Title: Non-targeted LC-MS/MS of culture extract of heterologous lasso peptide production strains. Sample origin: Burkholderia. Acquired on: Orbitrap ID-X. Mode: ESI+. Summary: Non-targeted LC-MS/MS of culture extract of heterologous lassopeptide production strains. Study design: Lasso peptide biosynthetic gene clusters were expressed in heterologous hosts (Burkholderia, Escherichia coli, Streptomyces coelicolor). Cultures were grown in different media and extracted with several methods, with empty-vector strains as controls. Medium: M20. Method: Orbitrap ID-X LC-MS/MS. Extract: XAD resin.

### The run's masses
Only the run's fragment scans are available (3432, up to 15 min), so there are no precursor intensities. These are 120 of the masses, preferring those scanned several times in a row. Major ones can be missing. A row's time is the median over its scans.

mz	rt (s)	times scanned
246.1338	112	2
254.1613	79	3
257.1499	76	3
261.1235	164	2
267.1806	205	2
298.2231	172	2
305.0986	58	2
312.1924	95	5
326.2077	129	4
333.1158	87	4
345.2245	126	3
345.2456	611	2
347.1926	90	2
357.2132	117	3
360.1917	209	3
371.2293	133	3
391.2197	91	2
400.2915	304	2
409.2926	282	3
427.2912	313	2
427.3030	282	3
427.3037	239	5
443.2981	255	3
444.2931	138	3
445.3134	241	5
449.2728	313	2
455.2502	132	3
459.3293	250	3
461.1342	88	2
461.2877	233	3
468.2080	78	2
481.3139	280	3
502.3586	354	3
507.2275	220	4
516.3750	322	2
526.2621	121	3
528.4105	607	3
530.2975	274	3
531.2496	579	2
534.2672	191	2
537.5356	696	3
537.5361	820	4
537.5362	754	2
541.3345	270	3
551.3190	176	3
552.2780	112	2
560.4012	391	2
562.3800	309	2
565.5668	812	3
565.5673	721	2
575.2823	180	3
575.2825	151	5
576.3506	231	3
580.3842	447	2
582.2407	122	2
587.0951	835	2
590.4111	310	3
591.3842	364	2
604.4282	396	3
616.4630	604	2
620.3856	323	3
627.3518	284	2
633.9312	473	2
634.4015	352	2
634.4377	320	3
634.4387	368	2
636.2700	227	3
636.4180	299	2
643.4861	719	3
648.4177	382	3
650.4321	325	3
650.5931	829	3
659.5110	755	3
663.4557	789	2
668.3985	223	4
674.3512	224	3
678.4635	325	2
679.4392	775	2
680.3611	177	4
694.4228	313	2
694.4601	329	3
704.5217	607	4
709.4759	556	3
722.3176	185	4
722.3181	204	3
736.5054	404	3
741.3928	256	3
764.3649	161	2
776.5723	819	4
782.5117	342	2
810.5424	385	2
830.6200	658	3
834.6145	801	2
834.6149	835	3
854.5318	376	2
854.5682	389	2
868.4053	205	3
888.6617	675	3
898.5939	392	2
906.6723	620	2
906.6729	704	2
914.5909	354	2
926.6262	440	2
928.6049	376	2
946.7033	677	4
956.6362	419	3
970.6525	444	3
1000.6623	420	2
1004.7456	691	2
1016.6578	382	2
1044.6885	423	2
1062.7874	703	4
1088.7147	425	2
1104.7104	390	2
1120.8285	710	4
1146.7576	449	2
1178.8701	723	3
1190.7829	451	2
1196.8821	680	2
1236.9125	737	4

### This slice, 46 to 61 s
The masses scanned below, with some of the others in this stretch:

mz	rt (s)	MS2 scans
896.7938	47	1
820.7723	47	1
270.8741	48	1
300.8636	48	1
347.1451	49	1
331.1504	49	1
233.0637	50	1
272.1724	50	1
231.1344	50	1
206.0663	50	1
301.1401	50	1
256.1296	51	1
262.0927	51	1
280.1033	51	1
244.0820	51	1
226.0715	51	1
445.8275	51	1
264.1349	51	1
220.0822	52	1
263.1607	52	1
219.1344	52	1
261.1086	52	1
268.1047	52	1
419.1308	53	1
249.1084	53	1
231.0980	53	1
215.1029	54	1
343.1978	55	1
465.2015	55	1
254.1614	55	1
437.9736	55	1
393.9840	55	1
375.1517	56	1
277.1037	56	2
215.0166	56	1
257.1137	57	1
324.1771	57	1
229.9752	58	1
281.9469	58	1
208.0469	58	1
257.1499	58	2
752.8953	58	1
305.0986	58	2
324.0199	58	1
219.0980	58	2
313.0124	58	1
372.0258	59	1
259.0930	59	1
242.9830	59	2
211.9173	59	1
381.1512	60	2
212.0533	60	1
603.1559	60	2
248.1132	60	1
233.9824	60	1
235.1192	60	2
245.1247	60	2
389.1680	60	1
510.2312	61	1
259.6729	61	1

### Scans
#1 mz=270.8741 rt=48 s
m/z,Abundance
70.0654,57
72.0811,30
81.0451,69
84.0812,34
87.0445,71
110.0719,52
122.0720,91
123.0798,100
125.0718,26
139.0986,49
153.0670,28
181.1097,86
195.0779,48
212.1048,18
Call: Fragments with one fitting formula: 70.0654 C4H8N+. Possible markers: 70.0654 (proline immonium).

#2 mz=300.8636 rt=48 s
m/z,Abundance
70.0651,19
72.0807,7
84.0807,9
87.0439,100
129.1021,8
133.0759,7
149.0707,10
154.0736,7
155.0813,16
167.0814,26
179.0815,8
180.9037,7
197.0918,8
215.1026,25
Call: Fragments with one fitting formula: 87.0439 C4H7O2+, 84.0807 C5H10N+, 72.0807 C4H10N+, 70.0651 C4H8N+. Possible markers: 70.0651 (proline immonium).

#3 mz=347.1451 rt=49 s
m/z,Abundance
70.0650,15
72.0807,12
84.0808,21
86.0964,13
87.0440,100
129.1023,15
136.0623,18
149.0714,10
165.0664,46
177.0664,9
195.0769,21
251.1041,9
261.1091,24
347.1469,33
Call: Best ion formula, uncertain: C14H23N2O8+. Another ion of the same compound would help confirm this.
Peak assignments: 347.1469 C14H23N2O8+ (precursor); 261.1091 C10H17N2O6+; 195.0769 C9H11N2O3+; 177.0664 C9H9N2O2+; 165.0664 C8H9N2O2+; 149.0714 C8H9N2O+; 136.0623 C7H8N2O+•; 129.1023 C6H13N2O+; 87.0440 C4H7O2+; 86.0964 C5H12N+; 84.0808 C5H10N+; 72.0807 C4H10N+; 70.0650 C4H8N+

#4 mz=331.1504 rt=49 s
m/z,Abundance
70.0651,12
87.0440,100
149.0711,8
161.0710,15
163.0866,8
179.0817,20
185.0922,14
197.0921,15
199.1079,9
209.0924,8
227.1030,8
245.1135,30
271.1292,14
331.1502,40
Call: Precursor loses C2H4O2 to 271.1292, C6H10O4 to 185.0922. Tentative formulas, best first: C14H23N2O7+ 0.71. If right, neutral C14H22N2O7, [M+H]+. If C14H23N2O7+: assigned ions: 271.1292 C12H19N2O5+, 245.1135 C10H17N2O5+, 227.1030 C10H15N2O4+, 209.0924 C10H13N2O3+, 199.1079 C9H15N2O3+, 197.0921 C9H13N2O3+, 185.0922 C8H13N2O3+, 179.0817 C9H11N2O2+, 163.0866 C9H11N2O+, 161.0710 C9H9N2O+, 149.0711 C8H9N2O+, 87.0440 C4H7O2+, 70.0651 C4H8N+.

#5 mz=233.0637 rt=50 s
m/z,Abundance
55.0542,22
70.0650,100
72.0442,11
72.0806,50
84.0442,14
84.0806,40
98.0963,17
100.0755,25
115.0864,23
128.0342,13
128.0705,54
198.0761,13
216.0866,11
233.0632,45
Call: Fragments with one fitting formula: 128.0705 C6H10NO2+, 128.0342 C5H6NO3+, 84.0442 C4H6NO+, 72.0442 C3H6NO+, 70.0650 C4H8N+, 55.0542 C4H7+. Possible markers: 70.0650 (proline immonium).

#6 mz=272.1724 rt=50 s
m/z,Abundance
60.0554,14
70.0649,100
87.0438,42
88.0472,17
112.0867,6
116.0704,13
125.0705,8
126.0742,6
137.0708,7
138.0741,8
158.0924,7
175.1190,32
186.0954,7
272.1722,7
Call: C11H22N5O3+; most likely C11H21N5O3 as [M+H]+. No structure assigned. Class: Carboxylic acids and derivatives.
Peak assignments: 272.1722 C11H22N5O3+ (precursor); 175.1190 C6H15N4O2+; 158.0924 C6H12N3O2+; 137.0708 C7H9N2O+; 125.0705 C6H9N2O+; 116.0704 C5H10NO2+; 112.0867 C5H10N3+; 87.0438 C4H7O2+; 70.0649 C4H8N+

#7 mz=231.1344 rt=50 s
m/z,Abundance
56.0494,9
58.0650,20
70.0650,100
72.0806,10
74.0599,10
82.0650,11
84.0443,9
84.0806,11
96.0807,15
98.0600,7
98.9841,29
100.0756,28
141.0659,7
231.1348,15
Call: Best ion formula, uncertain: C10H19N2O4+. Another ion of the same compound would help confirm this.
Peak assignments: 231.1348 C10H19N2O4+ (precursor); 141.0659 C6H9N2O2+; 100.0756 C5H10NO+; 98.0600 C5H8NO+; 96.0807 C6H10N+; 84.0806 C5H10N+; 84.0443 C4H6NO+; 82.0650 C5H8N+; 74.0599 C3H8NO+; 72.0806 C4H10N+; 70.0650 C4H8N+; 58.0650 C3H8N+; 56.0494 C3H6N+

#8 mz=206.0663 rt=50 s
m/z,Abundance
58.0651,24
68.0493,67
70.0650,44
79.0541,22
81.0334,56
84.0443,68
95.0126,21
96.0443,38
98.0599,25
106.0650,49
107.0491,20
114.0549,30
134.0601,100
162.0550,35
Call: C7H12NO6+; most likely C7H11NO6 as [M+H]+. No structure assigned. Class: Carboxylic acids and derivatives. This scan alone may not settle the call.
Chance of each structure for C7H11NO6 [M+H]+: 2-(carboxymethylamino)pentanedioic acid, O=C(O)CCC(NCC(=O)O)C(=O)O, p=0.44; other, p=0.56
Peak assignments: 114.0549 C5H8NO2+; 98.0599 C5H8NO+; 96.0443 C5H6NO+; 95.0126 C5H3O2+; 84.0443 C4H6NO+; 81.0334 C5H5O+; 79.0541 C6H7+; 70.0650 C4H8N+; 68.0493 C4H6N+; 58.0651 C3H8N+

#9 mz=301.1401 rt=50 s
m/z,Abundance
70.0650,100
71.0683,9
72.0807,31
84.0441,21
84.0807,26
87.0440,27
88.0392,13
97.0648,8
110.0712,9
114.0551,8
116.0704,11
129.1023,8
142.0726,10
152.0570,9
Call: Best ion formula, uncertain: C13H21N2O6+.
Peak assignments: 129.1023 C6H13N2O+; 116.0704 C5H10NO2+; 114.0551 C5H8NO2+; 97.0648 C6H9O+; 88.0392 C3H6NO2+; 87.0440 C4H7O2+; 84.0807 C5H10N+; 84.0441 C4H6NO+; 72.0807 C4H10N+; 70.0650 C4H8N+

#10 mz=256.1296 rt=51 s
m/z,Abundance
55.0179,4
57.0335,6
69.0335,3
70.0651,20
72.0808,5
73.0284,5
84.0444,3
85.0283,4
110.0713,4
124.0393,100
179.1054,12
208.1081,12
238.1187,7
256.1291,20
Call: C11H18N3O4+; most likely C11H17N3O4 as [M+H]+. No structure assigned.
Peak assignments: 256.1291 C11H18N3O4+ (precursor); 238.1187 C11H16N3O3+; 208.1081 C10H14N3O2+; 179.1054 C9H13N3O+•; 124.0393 C6H6NO2+; 73.0284 C3H5O2+; 72.0808 C4H10N+; 70.0651 C4H8N+; 57.0335 C3H5O+

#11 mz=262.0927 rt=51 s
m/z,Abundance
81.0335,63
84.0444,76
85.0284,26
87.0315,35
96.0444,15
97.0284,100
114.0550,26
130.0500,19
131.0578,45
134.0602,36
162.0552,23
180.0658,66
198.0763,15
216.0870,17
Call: The ion is C10H16NO7+.
Chance of each structure for C10H15NO7 [M+H]+: O=C(O)C1CCC(=O)N1CC1(O)OCC(O)C1O (in silico), p=0.07; O=C(O)CCC(C(=O)O)N1CC(O)CC1C(=O)O, p=0.07; O=C(O)C1CCC(=O)N1CC1OC(O)C(O)C1O (in silico), p=0.03; other, p=0.83
Peak assignments: 216.0870 C9H14NO5+; 198.0763 C9H12NO4+; 180.0658 C9H10NO3+; 162.0552 C9H8NO2+; 134.0602 C8H8NO+; 130.0500 C5H8NO3+; 114.0550 C5H8NO2+; 97.0284 C5H5O2+; 96.0444 C5H6NO+; 85.0284 C4H5O2+; 84.0444 C4H6NO+; 81.0335 C5H5O+

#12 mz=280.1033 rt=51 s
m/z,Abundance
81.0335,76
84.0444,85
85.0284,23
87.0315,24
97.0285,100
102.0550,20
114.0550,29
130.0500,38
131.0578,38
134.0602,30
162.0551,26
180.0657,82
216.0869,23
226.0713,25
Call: C10H18NO8+; most likely C10H17NO8 as [M+H]+. No structure assigned. Class: Carboxylic acids and derivatives.
Chance of each structure for C10H17NO8 [M+H]+: O=C(O)CCC(NCC1(O)OCC(O)C1O)C(=O)O (in silico), p=0.07; O=C(O)CCC(NCC(=O)C(O)C(O)CO)C(=O)O (in silico), p=0.04; NC(CCC(=O)O)C(=O)OCC1OC(O)C(O)C1O, p=0.04; other, p=0.85
Peak assignments: 226.0713 C10H12NO5+; 216.0869 C9H14NO5+; 180.0657 C9H10NO3+; 162.0551 C9H8NO2+; 134.0602 C8H8NO+; 130.0500 C5H8NO3+; 114.0550 C5H8NO2+; 102.0550 C4H8NO2+; 97.0285 C5H5O2+; 85.0284 C4H5O2+; 84.0444 C4H6NO+; 81.0335 C5H5O+

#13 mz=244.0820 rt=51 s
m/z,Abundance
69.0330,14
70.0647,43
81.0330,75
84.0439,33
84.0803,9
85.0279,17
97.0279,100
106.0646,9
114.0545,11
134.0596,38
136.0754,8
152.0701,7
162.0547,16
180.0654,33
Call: Comes out with scan 12, and together they fit one molecule, C10H17NO8, as [M+H]+ there and [M+H-2H2O]+ here. So this ion is probably C10H14NO6+.
Peak assignments: 180.0654 C9H10NO3+; 162.0547 C9H8NO2+; 152.0701 C8H10NO2+; 136.0754 C8H10NO+; 134.0596 C8H8NO+; 114.0545 C5H8NO2+; 106.0646 C7H8N+; 97.0279 C5H5O2+; 85.0279 C4H5O2+; 84.0803 C5H10N+; 84.0439 C4H6NO+; 81.0330 C5H5O+; 70.0647 C4H8N+; 69.0330 C4H5O+

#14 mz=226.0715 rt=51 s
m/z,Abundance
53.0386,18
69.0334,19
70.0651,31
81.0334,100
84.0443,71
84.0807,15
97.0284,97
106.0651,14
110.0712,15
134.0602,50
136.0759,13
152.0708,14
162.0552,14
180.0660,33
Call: The ion is C10H12NO5+. Class: Carboxylic acids and derivatives.
Peak assignments: 180.0660 C9H10NO3+; 162.0552 C9H8NO2+; 152.0708 C8H10NO2+; 136.0759 C8H10NO+; 134.0602 C8H8NO+; 106.0651 C7H8N+; 97.0284 C5H5O2+; 84.0443 C4H6NO+; 81.0334 C5H5O+; 70.0651 C4H8N+; 69.0334 C4H5O+; 53.0386 C4H5+

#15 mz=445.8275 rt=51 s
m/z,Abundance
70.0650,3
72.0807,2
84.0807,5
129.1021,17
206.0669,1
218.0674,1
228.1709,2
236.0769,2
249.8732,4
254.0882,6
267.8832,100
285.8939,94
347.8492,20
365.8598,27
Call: Likely inorganic or metal-containing ion.

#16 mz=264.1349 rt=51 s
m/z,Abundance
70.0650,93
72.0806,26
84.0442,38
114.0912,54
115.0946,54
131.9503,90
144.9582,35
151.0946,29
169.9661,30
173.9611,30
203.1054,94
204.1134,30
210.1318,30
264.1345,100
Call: Precursor loses C2H4O2 to 204.1134. Fragments with one fitting formula: 114.0912 C6H12NO+, 84.0442 C4H6NO+, 72.0806 C4H10N+, 70.0650 C4H8N+. Possible markers: 84.0442 (glutamate or glutamine fragment), 70.0650 (proline immonium).

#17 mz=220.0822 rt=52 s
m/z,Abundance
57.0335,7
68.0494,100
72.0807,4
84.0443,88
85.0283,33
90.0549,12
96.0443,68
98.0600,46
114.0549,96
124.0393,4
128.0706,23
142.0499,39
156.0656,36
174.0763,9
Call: C8H14NO6+; most likely C8H13NO6 as [M+H]+. No structure assigned. Class: Carboxylic acids and derivatives.
Chance of each structure for C8H13NO6 [M+H]+: 2-[(2-methoxyacetyl)amino]pentanedioic acid, COCC(=O)NC(CCC(=O)O)C(=O)O, p=0.37; other, p=0.63
Peak assignments: 174.0763 C7H12NO4+; 156.0656 C7H10NO3+; 142.0499 C6H8NO3+; 128.0706 C6H10NO2+; 114.0549 C5H8NO2+; 98.0600 C5H8NO+; 96.0443 C5H6NO+; 90.0549 C3H8NO2+; 85.0283 C4H5O2+; 84.0443 C4H6NO+; 68.0494 C4H6N+; 57.0335 C3H5O+

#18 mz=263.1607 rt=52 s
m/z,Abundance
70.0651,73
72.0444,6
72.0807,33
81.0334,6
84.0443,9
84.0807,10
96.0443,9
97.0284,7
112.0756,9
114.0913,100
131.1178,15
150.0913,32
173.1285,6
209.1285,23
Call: C11H23N2O5+; most likely C11H22N2O5 as [M+H]+. No structure assigned.
Peak assignments: 209.1285 C11H17N2O2+; 173.1285 C8H17N2O2+; 150.0913 C9H12NO+; 131.1178 C6H15N2O+; 114.0913 C6H12NO+; 112.0756 C6H10NO+; 97.0284 C5H5O2+; 96.0443 C5H6NO+; 84.0807 C5H10N+; 84.0443 C4H6NO+; 81.0334 C5H5O+; 72.0807 C4H10N+; 72.0444 C3H6NO+; 70.0651 C4H8N+

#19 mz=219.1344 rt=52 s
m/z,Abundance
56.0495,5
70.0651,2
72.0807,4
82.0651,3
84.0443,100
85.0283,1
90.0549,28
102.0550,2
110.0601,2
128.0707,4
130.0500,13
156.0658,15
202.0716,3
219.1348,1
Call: C9H19N2O4+; most likely C9H18N2O4 as [M+H]+. No structure assigned. Class: Carboxylic acids and derivatives.
Peak assignments: 219.1348 C9H19N2O4+ (precursor); 156.0658 C7H10NO3+; 130.0500 C5H8NO3+; 128.0707 C6H10NO2+; 90.0549 C3H8NO2+; 84.0443 C4H6NO+; 72.0807 C4H10N+; 56.0495 C3H6N+

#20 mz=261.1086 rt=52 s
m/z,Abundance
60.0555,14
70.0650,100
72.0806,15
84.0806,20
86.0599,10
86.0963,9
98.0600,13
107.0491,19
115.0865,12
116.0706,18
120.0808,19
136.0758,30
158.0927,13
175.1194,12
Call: Best ion formula, uncertain: C10H17N2O6+. Another ion of the same compound would help confirm this.
Peak assignments: 136.0758 C8H10NO+; 120.0808 C8H10N+; 116.0706 C5H10NO2+; 115.0865 C5H11N2O+; 107.0491 C7H7O+; 98.0600 C5H8NO+; 86.0963 C5H12N+; 86.0599 C4H8NO+; 84.0806 C5H10N+; 72.0806 C4H10N+; 70.0650 C4H8N+

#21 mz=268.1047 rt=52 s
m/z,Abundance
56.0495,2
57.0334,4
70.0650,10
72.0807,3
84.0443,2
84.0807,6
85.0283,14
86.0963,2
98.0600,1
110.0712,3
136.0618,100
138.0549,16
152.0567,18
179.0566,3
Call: [M+H]+ of C10H13N5O4, probably Adenosine, Nc1ncnc2c1ncn2C1OC(CO)C(O)C1O.
Chance of each structure for C10H13N5O4 [M+H]+: Adenosine, Nc1ncnc2c1ncn2C1OC(CO)C(O)C1O, p=0.74; other, p=0.26
Peak assignments: 152.0567 C5H6N5O+; 138.0549 C7H8NO2+; 136.0618 C5H6N5+ protonated adenine; 85.0283 C4H5O2+; 84.0807 C5H10N+; 70.0650 C4H8N+

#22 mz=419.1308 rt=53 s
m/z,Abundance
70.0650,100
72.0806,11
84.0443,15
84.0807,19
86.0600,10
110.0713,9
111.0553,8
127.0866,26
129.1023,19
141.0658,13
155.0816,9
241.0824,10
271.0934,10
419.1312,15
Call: Tentative formulas, best first: C16H23N2O11+ 0.52. If right, neutral C16H22N2O11, [M+H]+. If C16H23N2O11+: assigned product ions: 271.0934 C11H15N2O6+, 241.0824 C10H13N2O5+, 155.0816 C7H11N2O2+, 141.0658 C6H9N2O2+, 129.1023 C6H13N2O+, 127.0866 C6H11N2O+, 111.0553 C5H7N2O+, 86.0600 C4H8NO+, 84.0807 C5H10N+, 84.0443 C4H6NO+, 72.0806 C4H10N+, 70.0650 C4H8N+.

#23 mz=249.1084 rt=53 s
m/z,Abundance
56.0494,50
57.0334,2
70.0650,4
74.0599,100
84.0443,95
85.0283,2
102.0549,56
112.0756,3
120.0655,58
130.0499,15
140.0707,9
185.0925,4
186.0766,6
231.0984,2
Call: [M+H]+ of C9H16N2O6, probably gamma-glutamylthreonine, CC(O)C(NC(=O)CCC(N)C(=O)O)C(=O)O. Class: Carboxylic acids and derivatives.
Chance of each structure for C9H16N2O6 [M+H]+: gamma-glutamylthreonine, CC(O)C(NC(=O)CCC(N)C(=O)O)C(=O)O, p=0.77; other, p=0.23
Peak assignments: 186.0766 C8H12NO4+; 140.0707 C7H10NO2+; 130.0499 C5H8NO3+; 120.0655 C4H10NO3+; 102.0549 C4H8NO2+; 84.0443 C4H6NO+; 74.0599 C3H8NO+; 70.0650 C4H8N+; 56.0494 C3H6N+

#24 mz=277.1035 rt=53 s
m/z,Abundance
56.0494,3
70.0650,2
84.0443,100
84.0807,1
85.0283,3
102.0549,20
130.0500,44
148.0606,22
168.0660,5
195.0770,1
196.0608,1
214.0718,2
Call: [M+H]+ of .gamma.-Glutamyl-L-glutamic Acid (C10H16N2O7); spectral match. NC(CCC(=O)NC(CCC(=O)O)C(=O)O)C(=O)O. (Organic acids and derivatives / Carboxylic acids and derivatives).
Peak assignments: 214.0718 C9H12NO5+; 196.0608 C9H10NO4+; 168.0660 C8H10NO3+; 148.0606 C5H10NO4+; 130.0500 C5H8NO3+; 102.0549 C4H8NO2+; 85.0283 C4H5O2+; 84.0807 C5H10N+; 84.0443 C4H6NO+; 70.0650 C4H8N+; 56.0494 C3H6N+

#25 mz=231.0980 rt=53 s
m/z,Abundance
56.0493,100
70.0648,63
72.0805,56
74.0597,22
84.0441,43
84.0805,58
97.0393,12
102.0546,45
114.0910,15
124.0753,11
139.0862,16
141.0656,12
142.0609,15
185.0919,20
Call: Elutes with scan 23, and together they fit one molecule, C9H16N2O6, as [M+H]+ there and [M+H-H2O]+ here. So this ion is probably C9H15N2O5+.
Peak assignments: 185.0919 C8H13N2O3+; 141.0656 C6H9N2O2+; 139.0862 C7H11N2O+; 124.0753 C7H10NO+; 114.0910 C6H12NO+; 102.0546 C4H8NO2+; 97.0393 C4H5N2O+; 84.0805 C5H10N+; 84.0441 C4H6NO+; 74.0597 C3H8NO+; 72.0805 C4H10N+; 70.0648 C4H8N+; 56.0493 C3H6N+

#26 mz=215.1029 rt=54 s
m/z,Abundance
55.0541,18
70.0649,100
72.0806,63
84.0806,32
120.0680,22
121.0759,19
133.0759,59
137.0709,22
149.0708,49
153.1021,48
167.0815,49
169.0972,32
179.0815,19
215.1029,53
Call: C9H15N2O4+; most likely C9H14N2O4 as [M+H]+. No structure assigned.
Chance of each structure for C9H14N2O4 [M+H]+: 1-(5-methylpyrazin-2-yl)butane-1,2,3,4-tetrol, Cc1cnc(C(O)C(O)C(O)CO)cn1, p=0.18; 1-(6-methylpyrazin-2-yl)butane-1,2,3,4-tetrol, Cc1cncc(C(O)C(O)C(O)CO)n1, p=0.17; other, p=0.65
Peak assignments: 215.1029 C9H15N2O4+ (precursor); 179.0815 C9H11N2O2+; 169.0972 C8H13N2O2+; 167.0815 C8H11N2O2+; 153.1021 C8H13N2O+; 149.0708 C8H9N2O+; 137.0709 C7H9N2O+; 121.0759 C7H9N2+; 120.0680 C7H8N2+•; 84.0806 C5H10N+; 72.0806 C4H10N+; 70.0649 C4H8N+; 55.0541 C4H7+

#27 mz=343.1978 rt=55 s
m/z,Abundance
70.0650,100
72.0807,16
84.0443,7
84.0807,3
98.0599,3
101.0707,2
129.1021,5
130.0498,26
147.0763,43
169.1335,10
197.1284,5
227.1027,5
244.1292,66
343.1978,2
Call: [M+H]+ of C15H26N4O5; probably Val-Pro-Gln, CC(C)C(N)C(=O)N1CCCC1C(=O)NC(CCC(N)=O)C(=O)O or a near isomer. Class: Carboxylic acids and derivatives.
Peak assignments: 343.1978 C15H27N4O5+ (precursor); 244.1292 C10H18N3O4+; 227.1027 C10H15N2O4+; 197.1284 C10H17N2O2+; 169.1335 C9H17N2O+; 147.0763 C5H11N2O3+; 130.0498 C5H8NO3+; 129.1021 C6H13N2O+; 84.0443 C4H6NO+; 72.0807 C4H10N+; 70.0650 C4H8N+

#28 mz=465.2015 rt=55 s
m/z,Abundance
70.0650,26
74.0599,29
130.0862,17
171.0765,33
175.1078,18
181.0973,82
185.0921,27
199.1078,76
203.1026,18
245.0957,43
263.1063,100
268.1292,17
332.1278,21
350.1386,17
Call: C18H33N4O8S+; most likely C18H32N4O8S as [M+H]+. No structure assigned. Class: Polypeptides.
Chance of each structure for C18H32N4O8S [M+H]+: CC(O)C(N)C(=O)NC(C(=O)NC(CCS(C)=O)C(=O)N1CCCC1C(=O)O)C(C)O (in silico), p=0.10; other, p=0.90
Peak assignments: 350.1386 C13H24N3O6S+; 332.1278 C13H22N3O5S+; 268.1292 C12H18N3O4+; 263.1063 C10H19N2O4S+; 203.1026 C8H15N2O4+; 199.1078 C9H15N2O3+; 185.0921 C8H13N2O3+; 181.0973 C9H13N2O2+; 175.1078 C7H15N2O3+; 171.0765 C7H11N2O3+; 130.0862 C6H12NO2+; 74.0599 C3H8NO+; 70.0650 C4H8N+

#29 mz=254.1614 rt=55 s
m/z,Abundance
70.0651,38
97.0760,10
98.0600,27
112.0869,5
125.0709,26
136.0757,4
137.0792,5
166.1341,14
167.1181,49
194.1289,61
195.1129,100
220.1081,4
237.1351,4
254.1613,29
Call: Tentatively Verpacamide A, NC(N)=NCCCC1NC(=O)C2CCCN2C1=O or a related isomer (C11H19N5O2, [M+H]+). Class: Carboxylic acids and derivatives.
Peak assignments: 254.1613 C11H20N5O2+ (precursor); 195.1129 C10H15N2O2+; 194.1289 C10H16N3O+; 167.1181 C9H15N2O+; 166.1341 C9H16N3+; 125.0709 C6H9N2O+; 112.0869 C5H10N3+; 98.0600 C5H8NO+; 97.0760 C5H9N2+; 70.0651 C4H8N+

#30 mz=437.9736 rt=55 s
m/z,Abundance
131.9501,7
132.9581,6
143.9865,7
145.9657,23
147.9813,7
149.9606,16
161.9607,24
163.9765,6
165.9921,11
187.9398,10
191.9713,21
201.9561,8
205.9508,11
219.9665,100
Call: Likely inorganic or metal-containing ion.

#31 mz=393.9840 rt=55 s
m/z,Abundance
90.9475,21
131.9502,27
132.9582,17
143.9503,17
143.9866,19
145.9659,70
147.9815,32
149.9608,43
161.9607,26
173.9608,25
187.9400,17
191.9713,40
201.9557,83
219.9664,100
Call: Likely inorganic or metal-containing ion.

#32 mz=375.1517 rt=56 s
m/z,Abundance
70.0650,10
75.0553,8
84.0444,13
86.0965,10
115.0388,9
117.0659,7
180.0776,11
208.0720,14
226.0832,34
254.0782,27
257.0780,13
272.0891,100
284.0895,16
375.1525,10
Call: C14H23N4O8+; most likely C14H22N4O8 as [M+H]+. No structure assigned. This scan alone may not settle the call.
Peak assignments: 375.1525 C14H23N4O8+ (precursor); 208.0720 C9H10N3O3+; 180.0776 C8H10N3O2+; 117.0659 C4H9N2O2+; 115.0388 C5H7O3+; 86.0965 C5H12N+; 84.0444 C4H6NO+; 75.0553 C2H7N2O+; 70.0650 C4H8N+

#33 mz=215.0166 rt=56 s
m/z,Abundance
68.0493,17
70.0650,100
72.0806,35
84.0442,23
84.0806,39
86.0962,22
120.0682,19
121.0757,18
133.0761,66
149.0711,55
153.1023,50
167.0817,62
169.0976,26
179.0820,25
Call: Not annotated.

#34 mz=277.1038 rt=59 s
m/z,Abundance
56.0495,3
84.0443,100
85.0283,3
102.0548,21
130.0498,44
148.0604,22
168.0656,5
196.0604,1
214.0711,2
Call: C10H16N2O7, seen as [M+H]+. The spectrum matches .gamma.-Glutamyl-L-glutamic Acid, NC(CCC(=O)NC(CCC(=O)O)C(=O)O)C(=O)O (MSI level 2). Class: Carboxylic acids and derivatives.
Peak assignments: 214.0711 C9H12NO5+; 196.0604 C9H10NO4+; 168.0656 C8H10NO3+; 148.0604 C5H10NO4+; 130.0498 C5H8NO3+; 102.0548 C4H8NO2+; 85.0283 C4H5O2+; 84.0443 C4H6NO+; 56.0495 C3H6N+

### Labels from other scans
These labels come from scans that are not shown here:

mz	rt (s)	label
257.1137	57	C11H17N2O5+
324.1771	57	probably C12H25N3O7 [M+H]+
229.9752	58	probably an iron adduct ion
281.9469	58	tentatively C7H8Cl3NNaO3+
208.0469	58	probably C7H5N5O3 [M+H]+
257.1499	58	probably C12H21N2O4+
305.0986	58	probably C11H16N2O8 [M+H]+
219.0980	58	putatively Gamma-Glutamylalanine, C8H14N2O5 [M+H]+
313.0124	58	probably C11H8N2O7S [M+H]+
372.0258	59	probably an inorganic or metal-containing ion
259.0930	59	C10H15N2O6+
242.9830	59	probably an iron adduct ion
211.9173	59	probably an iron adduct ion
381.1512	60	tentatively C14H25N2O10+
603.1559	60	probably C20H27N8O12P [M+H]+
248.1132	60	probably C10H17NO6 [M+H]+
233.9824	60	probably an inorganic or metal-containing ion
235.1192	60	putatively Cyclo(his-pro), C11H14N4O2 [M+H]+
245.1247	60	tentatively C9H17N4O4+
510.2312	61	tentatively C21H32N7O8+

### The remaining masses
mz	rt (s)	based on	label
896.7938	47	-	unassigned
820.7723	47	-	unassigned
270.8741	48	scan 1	unassigned
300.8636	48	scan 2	unassigned
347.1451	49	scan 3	tentatively C14H23N2O8+
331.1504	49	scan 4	unassigned
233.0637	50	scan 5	unassigned
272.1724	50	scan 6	probably C11H21N5O3 [M+H]+
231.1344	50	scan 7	tentatively C10H19N2O4+
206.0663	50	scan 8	probably C7H11NO6 [M+H]+
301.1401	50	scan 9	tentatively C13H21N2O6+
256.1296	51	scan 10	probably C11H17N3O4 [M+H]+
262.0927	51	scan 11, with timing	probably [M+H-H2O]+ of the molecule that gives 280.1033 (C10H17NO8)
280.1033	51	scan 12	probably C10H17NO8 [M+H]+
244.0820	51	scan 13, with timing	probably [M+H-2H2O]+ of the molecule that gives 280.1033 (C10H17NO8)
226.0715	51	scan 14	C10H12NO5+
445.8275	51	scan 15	probably an inorganic or metal-containing ion
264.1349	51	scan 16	unassigned
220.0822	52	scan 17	probably C8H13NO6 [M+H]+
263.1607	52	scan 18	probably C11H22N2O5 [M+H]+
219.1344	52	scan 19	probably C9H18N2O4 [M+H]+
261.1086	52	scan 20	tentatively C10H17N2O6+
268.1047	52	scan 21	likely Adenosine, C10H13N5O4 [M+H]+
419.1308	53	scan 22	unassigned
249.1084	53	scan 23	likely gamma-glutamylthreonine, C9H16N2O6 [M+H]+
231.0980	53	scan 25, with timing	probably [M+H-H2O]+ of the molecule that gives 249.1084 (likely gamma-glutamylthreonine)
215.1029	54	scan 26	probably C9H14N2O4 [M+H]+
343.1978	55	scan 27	likely Val-Pro-Gln or an isomer, C15H26N4O5 [M+H]+
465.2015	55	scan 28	probably C18H32N4O8S [M+H]+
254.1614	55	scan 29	tentatively Verpacamide A or an isomer, C11H19N5O2 [M+H]+
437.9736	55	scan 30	probably an inorganic or metal-containing ion
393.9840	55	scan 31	probably an inorganic or metal-containing ion
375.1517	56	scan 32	probably C14H22N4O8 [M+H]+
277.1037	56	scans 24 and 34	putatively .gamma.-Glutamyl-L-glutamic Acid, C10H16N2O7 [M+H]+
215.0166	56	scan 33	unassigned
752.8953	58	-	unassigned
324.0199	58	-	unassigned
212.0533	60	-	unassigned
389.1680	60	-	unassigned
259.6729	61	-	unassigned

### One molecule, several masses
- At 51 s, 3 masses probably come from one molecule, C10H17NO8: 280.1033 [M+H]+, 262.0927 [M+H-H2O]+ and 244.0820 [M+H-2H2O]+.
- At 53 s, 2 masses probably come from one molecule, likely gamma-glutamylthreonine (C9H16N2O6): 249.1084 [M+H]+ and 231.0980 [M+H-H2O]+.